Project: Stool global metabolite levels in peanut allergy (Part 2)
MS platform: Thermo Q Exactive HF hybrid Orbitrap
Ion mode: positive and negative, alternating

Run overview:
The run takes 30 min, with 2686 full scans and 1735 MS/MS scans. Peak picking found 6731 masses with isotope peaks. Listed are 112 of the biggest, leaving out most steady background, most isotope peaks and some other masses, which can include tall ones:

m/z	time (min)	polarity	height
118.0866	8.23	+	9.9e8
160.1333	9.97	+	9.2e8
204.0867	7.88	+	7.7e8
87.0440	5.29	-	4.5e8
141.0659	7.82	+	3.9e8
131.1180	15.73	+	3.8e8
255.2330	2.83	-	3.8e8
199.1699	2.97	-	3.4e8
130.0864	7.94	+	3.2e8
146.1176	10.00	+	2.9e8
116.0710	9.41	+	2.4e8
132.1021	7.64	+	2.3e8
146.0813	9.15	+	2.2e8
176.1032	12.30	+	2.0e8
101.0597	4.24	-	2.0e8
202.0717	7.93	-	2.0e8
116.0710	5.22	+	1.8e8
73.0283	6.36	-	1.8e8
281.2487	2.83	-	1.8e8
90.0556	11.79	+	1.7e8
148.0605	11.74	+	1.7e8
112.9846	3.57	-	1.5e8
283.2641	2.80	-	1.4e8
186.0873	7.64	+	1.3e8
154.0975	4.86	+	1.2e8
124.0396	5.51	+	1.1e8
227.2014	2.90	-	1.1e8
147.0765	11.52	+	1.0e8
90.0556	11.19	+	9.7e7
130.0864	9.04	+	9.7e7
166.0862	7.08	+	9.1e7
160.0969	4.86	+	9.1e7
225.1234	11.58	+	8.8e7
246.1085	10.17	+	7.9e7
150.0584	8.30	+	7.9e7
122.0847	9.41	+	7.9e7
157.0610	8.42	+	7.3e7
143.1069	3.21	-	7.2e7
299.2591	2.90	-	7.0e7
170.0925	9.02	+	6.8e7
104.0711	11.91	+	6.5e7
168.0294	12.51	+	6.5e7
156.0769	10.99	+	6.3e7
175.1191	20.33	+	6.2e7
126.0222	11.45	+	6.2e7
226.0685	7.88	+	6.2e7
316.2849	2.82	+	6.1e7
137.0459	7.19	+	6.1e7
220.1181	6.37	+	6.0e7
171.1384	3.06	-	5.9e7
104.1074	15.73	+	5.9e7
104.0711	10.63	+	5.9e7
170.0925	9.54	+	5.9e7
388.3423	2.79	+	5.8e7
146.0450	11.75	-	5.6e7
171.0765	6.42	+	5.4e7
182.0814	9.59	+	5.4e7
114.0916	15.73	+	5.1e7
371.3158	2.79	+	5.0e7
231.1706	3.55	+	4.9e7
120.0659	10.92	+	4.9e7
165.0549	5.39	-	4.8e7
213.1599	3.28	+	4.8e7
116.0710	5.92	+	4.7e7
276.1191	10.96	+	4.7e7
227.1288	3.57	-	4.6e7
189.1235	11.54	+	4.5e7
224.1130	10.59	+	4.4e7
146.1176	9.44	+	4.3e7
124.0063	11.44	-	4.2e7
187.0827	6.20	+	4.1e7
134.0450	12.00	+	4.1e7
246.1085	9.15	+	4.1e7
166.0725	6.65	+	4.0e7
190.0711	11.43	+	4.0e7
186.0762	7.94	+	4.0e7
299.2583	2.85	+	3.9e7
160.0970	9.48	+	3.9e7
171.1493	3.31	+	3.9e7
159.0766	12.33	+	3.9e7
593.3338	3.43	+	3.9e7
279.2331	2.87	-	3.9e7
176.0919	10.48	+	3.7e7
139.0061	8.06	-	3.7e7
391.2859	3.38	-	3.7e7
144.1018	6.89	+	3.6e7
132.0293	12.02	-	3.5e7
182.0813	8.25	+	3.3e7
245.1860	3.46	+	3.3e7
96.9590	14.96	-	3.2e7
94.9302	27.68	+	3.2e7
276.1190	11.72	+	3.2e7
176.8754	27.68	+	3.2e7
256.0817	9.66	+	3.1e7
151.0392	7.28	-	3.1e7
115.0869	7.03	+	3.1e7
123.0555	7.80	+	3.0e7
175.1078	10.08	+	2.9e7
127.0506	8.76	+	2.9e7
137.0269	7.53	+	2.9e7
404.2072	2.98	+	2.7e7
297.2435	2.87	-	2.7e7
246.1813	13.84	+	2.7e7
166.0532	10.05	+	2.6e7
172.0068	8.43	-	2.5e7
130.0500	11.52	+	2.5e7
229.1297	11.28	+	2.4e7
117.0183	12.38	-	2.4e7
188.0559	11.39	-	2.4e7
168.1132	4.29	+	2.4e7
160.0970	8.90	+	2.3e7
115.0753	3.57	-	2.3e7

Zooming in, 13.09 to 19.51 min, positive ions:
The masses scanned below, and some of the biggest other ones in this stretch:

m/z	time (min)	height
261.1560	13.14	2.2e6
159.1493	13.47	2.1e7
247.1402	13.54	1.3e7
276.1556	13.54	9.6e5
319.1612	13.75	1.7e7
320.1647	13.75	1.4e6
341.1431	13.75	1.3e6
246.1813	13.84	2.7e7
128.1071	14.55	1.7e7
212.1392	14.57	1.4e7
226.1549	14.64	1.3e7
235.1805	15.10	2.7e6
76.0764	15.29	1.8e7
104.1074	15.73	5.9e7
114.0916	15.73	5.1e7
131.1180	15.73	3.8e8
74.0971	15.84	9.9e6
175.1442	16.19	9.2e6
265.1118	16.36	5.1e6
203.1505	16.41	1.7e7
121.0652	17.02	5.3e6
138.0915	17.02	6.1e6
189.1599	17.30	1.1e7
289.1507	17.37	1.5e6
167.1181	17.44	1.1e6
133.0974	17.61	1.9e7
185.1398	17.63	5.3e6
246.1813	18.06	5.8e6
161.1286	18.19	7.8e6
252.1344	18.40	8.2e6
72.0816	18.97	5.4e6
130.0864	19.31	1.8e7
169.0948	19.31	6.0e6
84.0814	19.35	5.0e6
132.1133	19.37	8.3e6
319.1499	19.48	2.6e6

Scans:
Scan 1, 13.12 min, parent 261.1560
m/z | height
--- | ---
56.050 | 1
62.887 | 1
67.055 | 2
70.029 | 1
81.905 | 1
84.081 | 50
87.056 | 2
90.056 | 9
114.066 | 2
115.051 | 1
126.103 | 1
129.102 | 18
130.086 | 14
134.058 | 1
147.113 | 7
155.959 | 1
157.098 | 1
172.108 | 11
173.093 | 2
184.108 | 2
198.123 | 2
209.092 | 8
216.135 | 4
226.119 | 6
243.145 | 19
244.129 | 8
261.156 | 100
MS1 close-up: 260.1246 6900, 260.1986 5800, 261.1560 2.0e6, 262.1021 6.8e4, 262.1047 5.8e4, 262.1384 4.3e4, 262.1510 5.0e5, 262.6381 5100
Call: Tentatively Asparaginyl-Lysine, NCCCCC(NC(=O)C(N)CC(N)=O)C(=O)O or a related isomer (C10H20N4O4, [M+H]+). Confidence 0.62.
Peaks: 84.081: C5H10N+; 90.056: C3H8NO2+; 129.102: C6H13N2O+; 130.086: C6H12NO2+; 147.113: C6H15N2O2+; 172.108: C7H14N3O2+ (C3H7NO2 lost); 173.093: C7H13N2O3+ (C3H8N2O lost); 216.135: C9H18N3O3+ (CH3NO lost); 226.119: C10H16N3O3+ (H2O + NH3 lost); 243.145: C10H19N4O3+ (H2O lost); 244.129: C10H18N3O4+ (NH3 lost); 261.156: C10H21N4O4+ (precursor)

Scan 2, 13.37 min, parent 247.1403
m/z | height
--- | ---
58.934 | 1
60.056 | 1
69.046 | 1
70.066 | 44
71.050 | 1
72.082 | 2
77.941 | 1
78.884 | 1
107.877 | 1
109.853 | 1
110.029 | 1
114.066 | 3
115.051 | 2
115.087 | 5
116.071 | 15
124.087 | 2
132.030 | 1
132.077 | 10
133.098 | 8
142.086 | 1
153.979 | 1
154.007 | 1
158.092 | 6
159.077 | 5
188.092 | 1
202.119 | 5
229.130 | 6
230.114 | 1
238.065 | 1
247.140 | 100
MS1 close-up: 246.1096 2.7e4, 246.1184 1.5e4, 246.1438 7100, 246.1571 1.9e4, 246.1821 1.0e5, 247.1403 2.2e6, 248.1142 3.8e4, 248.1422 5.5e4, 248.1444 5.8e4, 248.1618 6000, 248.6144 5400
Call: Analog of Targinine (CN=C(N)NCCCC(N)C(=O)O); mass difference +58.0055, +C2H2O2. (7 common, 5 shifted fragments) Ion C9H19N4O4+, neutral C9H18N4O4. The scaffold is a hypothesis.
Peaks: 70.066: C4H8N+; 71.050: C4H7O+; 72.082: C4H10N+; 115.051: C4H7N2O2+; 115.087: C5H11N2O+; 116.071: C5H10NO2+; 132.077: C4H10N3O2+; 133.098: C5H13N2O2+; 158.092: C6H12N3O2+ (C3H7NO2 lost); 202.119: C8H16N3O3+ (CH3NO lost); 229.130: C9H17N4O3+ (H2O lost); 230.114: C9H16N3O4+ (NH3 lost); 247.140: C9H19N4O4+ (precursor)

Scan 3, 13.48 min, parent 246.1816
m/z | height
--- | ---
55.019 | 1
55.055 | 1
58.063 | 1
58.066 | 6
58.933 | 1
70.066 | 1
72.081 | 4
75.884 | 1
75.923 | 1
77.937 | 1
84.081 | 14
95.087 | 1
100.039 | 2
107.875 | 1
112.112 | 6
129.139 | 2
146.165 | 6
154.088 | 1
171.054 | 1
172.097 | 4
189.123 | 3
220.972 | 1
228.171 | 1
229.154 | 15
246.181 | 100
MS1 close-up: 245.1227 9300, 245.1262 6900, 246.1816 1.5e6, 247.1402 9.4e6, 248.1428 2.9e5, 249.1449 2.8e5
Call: Tentatively N8-succinylspermidine, NCCCNCCCCNC(=O)CCC(=O)O or a related isomer (C11H23N3O3, [M+H]+). Confidence 0.52.
Peaks: 55.019: C3H3O+; 55.055: C4H7+; 58.066: C3H8N+; 70.066: C4H8N+; 72.081: C4H10N+; 84.081: C5H10N+; 95.087: C7H11+; 100.039: C4H6NO2+; 112.112: C7H14N+; 129.139: C7H17N2+; 146.165: C7H20N3+; 172.097: C8H14NO3+ (C3H10N2 lost); 189.123: C8H17N2O3+ (C3H7N lost); 228.171: C11H22N3O2+ (H2O lost); 229.154: C11H21N2O3+ (NH3 lost); 246.181: C11H24N3O3+ (precursor)
Ranked candidates for C11H23N3O3 [M+H]+: N8-succinylspermidine, NCCCNCCCCNC(=O)CCC(=O)O, p=0.50; something else, p=0.50

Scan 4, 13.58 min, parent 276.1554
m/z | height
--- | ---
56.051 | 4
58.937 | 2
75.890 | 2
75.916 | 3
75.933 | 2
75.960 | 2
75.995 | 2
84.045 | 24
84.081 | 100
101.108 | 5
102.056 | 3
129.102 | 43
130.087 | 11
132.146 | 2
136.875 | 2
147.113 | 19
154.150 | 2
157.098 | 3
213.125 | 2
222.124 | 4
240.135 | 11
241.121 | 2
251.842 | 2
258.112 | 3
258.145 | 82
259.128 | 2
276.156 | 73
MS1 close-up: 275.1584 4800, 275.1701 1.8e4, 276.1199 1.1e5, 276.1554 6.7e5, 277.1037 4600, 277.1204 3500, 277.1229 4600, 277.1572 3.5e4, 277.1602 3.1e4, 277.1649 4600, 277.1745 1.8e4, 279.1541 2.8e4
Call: Level 3: related to the [M+H]+ ion of Lysyl-serine, NCCCCC(N)C(=O)NC(CO)C(=O)O, with +C2H2O (+42.0106 Da). 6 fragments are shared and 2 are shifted. Ion C11H22N3O5+, neutral C11H21N3O5. The formula is firmer than the structure.
Peaks: 56.051: C3H6N+; 84.081: C5H10N+; 101.108: C5H13N2+; 129.102: C6H13N2O+; 130.087: C6H12NO2+; 147.113: C6H15N2O2+; 258.145: C11H20N3O4+ (H2O lost); 259.128: C11H19N2O5+ (NH3 lost); 276.156: C11H22N3O5+ (precursor)

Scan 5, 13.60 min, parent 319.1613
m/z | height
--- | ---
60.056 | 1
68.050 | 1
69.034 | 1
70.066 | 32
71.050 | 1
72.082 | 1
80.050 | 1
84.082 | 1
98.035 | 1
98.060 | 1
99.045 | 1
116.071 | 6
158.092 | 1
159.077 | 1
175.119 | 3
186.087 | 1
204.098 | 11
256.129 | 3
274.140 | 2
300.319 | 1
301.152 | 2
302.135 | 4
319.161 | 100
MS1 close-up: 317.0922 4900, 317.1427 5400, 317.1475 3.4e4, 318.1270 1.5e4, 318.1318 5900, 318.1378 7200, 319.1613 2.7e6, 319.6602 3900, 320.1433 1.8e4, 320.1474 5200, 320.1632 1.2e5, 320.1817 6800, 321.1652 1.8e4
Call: Likely formula C12H22N4O6 ([M+H]+, ion C12H23N4O6+). Confidence 0.82.
Peaks: 70.066: C4H8N+; 98.060: C5H8NO+; 116.071: C5H10NO2+; 175.119: C6H15N4O2+; 204.098: C7H14N3O4+; 256.129: C11H18N3O4+ (CH5NO2 lost); 274.140: C11H20N3O5+ (CH3NO lost); 301.152: C12H21N4O5+ (H2O lost); 302.135: C12H20N3O6+ (NH3 lost); 319.161: C12H23N4O6+ (precursor)
Ranked candidates for C12H22N4O6 [M+H]+: Imidazolone A, NC(CCCN=C1NC(=O)C(CC(O)C(O)CO)N1)C(=O)O, p=0.11; NC1=NC(CC(O)C(O)CO)C(=O)N1CCCC(N)C(=O)O, p=0.10; NC(CCCN=C1NC(C(=O)O)CC(C(O)CO)N1)C(=O)O (in silico), p=0.03; NC(CCCN=C1NCC(C(=O)C(O)C(O)CO)N1)C(=O)O (in silico), p=0.03; something else, p=0.73

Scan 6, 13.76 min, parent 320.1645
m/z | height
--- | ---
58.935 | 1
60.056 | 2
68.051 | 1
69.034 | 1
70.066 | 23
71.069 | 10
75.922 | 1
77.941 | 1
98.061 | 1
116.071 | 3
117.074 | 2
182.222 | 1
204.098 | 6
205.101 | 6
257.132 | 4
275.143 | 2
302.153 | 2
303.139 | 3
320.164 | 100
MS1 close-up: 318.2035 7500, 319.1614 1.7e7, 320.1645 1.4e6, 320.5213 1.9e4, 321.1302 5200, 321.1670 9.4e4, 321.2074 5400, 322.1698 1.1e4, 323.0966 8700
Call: Likely formula C12H22N4O6 ([M+H]+, ion C12H23N4O6+). The selected precursor is its M+1 isotope peak. Confidence 0.76.

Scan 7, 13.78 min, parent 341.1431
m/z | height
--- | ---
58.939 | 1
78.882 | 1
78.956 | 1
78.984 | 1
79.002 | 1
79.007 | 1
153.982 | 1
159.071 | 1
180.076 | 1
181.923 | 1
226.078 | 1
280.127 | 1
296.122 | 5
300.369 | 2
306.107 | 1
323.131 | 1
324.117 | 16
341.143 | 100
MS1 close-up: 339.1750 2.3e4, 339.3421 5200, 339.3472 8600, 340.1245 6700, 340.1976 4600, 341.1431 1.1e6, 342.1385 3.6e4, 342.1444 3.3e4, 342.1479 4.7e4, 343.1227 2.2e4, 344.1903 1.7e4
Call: Elutes with scan 5, and the two masses fit one molecule, C12H22N4O6, as [M+H]+ there and [M+Na]+ here. So this ion is probably C12H22N4NaO6+.
Peaks: 296.122: C11H19N3NaO5+ (CH3NO lost); 324.117: C12H19N3NaO6+ (NH3 lost); 341.143: C12H22N4NaO6+ (precursor)

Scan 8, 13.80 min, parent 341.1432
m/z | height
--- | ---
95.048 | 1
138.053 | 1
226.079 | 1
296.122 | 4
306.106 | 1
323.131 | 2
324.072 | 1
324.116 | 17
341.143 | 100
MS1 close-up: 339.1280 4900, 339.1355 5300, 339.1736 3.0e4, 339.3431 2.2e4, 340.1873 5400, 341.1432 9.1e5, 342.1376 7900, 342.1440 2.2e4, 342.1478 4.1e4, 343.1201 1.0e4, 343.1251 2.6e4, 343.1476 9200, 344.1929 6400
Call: Appears at about the same time as scan 5, and together they fit one molecule, C12H22N4O6, as [M+H]+ there and [M+Na]+ here. The ion is then C12H22N4NaO6+.
Peaks: 296.122: C11H19N3NaO5+ (CH3NO lost); 324.116: C12H19N3NaO6+ (NH3 lost); 341.143: C12H22N4NaO6+ (precursor)

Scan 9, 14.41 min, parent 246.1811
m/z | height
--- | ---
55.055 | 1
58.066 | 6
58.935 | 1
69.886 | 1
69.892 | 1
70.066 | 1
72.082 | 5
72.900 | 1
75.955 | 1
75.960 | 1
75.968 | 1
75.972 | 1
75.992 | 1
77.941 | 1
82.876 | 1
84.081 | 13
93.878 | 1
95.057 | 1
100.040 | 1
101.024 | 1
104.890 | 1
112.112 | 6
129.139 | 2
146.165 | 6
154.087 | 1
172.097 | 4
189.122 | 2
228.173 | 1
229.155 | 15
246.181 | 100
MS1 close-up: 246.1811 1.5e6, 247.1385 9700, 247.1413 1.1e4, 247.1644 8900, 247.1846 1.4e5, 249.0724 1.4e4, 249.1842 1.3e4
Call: Tentatively N8-succinylspermidine, NCCCNCCCCNC(=O)CCC(=O)O or a related isomer (C11H23N3O3, [M+H]+). Confidence 0.52. Likely class: Carboxylic acids and derivatives.
Peaks: 55.055: C4H7+; 58.066: C3H8N+; 70.066: C4H8N+; 72.082: C4H10N+; 84.081: C5H10N+; 100.040: C4H6NO2+; 101.024: C4H5O3+; 112.112: C7H14N+; 129.139: C7H17N2+; 146.165: C7H20N3+; 154.087: C8H12NO2+; 172.097: C8H14NO3+ (C3H10N2 lost); 229.155: C11H21N2O3+ (NH3 lost); 246.181: C11H24N3O3+ (precursor)
Ranked candidates for C11H23N3O3 [M+H]+: N8-succinylspermidine, NCCCNCCCCNC(=O)CCC(=O)O, p=0.44; something else, p=0.56

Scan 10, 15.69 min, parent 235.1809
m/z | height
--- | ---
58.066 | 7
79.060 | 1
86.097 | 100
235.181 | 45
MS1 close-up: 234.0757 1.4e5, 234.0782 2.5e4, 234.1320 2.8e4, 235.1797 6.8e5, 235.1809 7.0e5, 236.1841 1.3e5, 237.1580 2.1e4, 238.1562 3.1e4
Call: Likely formula C14H22N2O ([M+H]+, ion C14H23N2O+). Confidence 0.85.
Peaks: 58.066: C3H8N+; 86.097: C5H12N+; 235.181: C14H23N2O+ (precursor)
Ranked candidates for C14H22N2O [M+H]+: 2-(diethylamino)-N-(2-phenylethyl)acetamide, CCN(CC)CC(=O)NCCc1ccccc1, p=0.11; something else, p=0.89

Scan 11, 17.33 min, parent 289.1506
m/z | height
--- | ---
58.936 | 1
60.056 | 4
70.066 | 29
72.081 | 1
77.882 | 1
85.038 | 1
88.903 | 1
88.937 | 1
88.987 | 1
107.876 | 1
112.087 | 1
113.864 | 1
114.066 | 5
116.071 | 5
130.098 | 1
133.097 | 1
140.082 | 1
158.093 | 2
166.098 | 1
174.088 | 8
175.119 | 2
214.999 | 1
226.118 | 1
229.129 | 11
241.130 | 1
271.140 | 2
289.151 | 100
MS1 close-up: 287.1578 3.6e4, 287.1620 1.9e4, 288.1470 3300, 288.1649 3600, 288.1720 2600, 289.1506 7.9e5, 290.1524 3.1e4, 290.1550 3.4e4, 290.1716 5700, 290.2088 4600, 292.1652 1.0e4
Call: Ion formula probably C11H21N4O5+. Confidence 0.60.
Peaks: 70.066: C4H8N+; 114.066: C4H8N3O+; 116.071: C5H10NO2+; 158.093: C6H12N3O2+; 166.098: C8H12N3O+; 174.088: C6H12N3O3+; 175.119: C6H15N4O2+; 226.118: C10H16N3O3+ (CH5NO2 lost); 229.129: C9H17N4O3+ (C2H4O2 lost); 241.130: C10H17N4O3+ (CH4O2 lost); 271.140: C11H19N4O4+ (H2O lost); 289.151: C11H21N4O5+ (precursor)
Ranked candidates for C11H20N4O5 [M+H]+: NC(CCCN=C1NC(=O)C(CC(O)CO)N1)C(=O)O, p=0.45; CC1(C(O)CO)NC(=NCCCC(N)C(=O)O)NC1=O, p=0.04; something else, p=0.51

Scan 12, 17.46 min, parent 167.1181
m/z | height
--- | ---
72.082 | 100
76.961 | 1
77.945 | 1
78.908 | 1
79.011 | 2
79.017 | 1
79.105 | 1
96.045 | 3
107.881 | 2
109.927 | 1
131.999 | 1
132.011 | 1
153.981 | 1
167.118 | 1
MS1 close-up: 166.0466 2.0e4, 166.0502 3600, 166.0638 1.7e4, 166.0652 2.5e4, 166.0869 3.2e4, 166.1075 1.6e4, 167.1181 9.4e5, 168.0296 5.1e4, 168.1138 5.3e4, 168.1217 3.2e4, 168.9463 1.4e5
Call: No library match. Tentative formulas, best first: C9H15N2O+ 0.53. Top candidate: [M+H]+ of C9H14N2O. By mass alone: 72.082 C4H10N+.

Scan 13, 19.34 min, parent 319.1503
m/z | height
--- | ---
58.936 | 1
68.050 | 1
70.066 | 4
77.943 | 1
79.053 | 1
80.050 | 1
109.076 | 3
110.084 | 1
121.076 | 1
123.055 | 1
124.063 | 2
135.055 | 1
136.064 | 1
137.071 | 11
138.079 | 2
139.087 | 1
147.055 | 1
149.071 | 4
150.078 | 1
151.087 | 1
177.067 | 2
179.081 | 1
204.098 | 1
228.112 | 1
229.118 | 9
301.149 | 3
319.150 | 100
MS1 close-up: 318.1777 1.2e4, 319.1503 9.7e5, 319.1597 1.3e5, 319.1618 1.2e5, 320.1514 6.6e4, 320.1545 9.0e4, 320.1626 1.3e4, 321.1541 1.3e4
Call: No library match. Tentative formulas, best first: C13H23N2O7+ 0.48. By mass alone: 121.076 C7H9N2+, 109.076 C6H9N2+, 80.050 C5H6N+, 70.066 C4H8N+, 68.050 C4H6N+.

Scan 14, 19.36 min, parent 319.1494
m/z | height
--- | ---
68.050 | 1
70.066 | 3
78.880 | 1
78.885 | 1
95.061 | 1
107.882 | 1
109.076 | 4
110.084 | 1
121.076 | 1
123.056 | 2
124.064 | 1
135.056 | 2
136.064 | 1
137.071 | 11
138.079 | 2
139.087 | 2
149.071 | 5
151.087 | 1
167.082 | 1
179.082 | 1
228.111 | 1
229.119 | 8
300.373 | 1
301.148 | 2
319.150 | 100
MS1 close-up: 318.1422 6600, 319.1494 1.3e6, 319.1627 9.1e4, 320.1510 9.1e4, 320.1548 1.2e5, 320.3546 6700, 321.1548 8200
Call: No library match. Tentative formulas, best first: C13H23N2O7+ 0.35. Neutral losses: C6H12O6 to 139.087. By mass alone: 151.087 C8H11N2O+, 139.087 C7H11N2O+, 123.056 C6H7N2O+, 121.076 C7H9N2+, 109.076 C6H9N2+, 70.066 C4H8N+, 68.050 C4H6N+.

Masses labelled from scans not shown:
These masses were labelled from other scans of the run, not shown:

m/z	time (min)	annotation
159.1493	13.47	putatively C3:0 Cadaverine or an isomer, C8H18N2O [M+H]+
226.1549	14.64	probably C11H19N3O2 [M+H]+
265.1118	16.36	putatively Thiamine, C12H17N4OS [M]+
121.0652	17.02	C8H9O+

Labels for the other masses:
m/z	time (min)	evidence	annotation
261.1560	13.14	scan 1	tentatively Asparaginyl-Lysine or an isomer, C10H20N4O4 [M+H]+
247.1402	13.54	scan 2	C9H19N4O4+
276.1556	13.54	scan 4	probably C11H21N3O5 [M+H]+
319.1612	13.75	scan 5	probably C12H22N4O6 [M+H]+
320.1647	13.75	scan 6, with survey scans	probably an isotope peak of 319.1612
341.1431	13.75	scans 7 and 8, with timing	probably [M+Na]+ of the molecule that gives 319.1612 (C12H22N4O6)
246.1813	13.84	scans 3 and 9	tentatively N8-succinylspermidine or an isomer, C11H23N3O3 [M+H]+
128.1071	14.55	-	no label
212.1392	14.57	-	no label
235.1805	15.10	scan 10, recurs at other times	probably C14H22N2O [M+H]+ (perhaps background, or a peak's tail)
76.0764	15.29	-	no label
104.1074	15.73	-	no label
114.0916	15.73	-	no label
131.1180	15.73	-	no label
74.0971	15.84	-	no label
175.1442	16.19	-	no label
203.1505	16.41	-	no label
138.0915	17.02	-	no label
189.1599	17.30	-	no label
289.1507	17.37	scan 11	tentatively C11H21N4O5+
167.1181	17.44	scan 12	no label
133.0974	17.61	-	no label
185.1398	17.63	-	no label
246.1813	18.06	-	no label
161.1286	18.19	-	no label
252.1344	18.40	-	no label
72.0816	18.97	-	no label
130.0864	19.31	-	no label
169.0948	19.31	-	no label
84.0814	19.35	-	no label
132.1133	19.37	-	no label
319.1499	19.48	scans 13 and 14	no label

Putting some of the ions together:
- At 13.75 min, 2 masses probably come from one molecule, C12H22N4O6: 319.1612 [M+H]+ and 341.1431 [M+Na]+.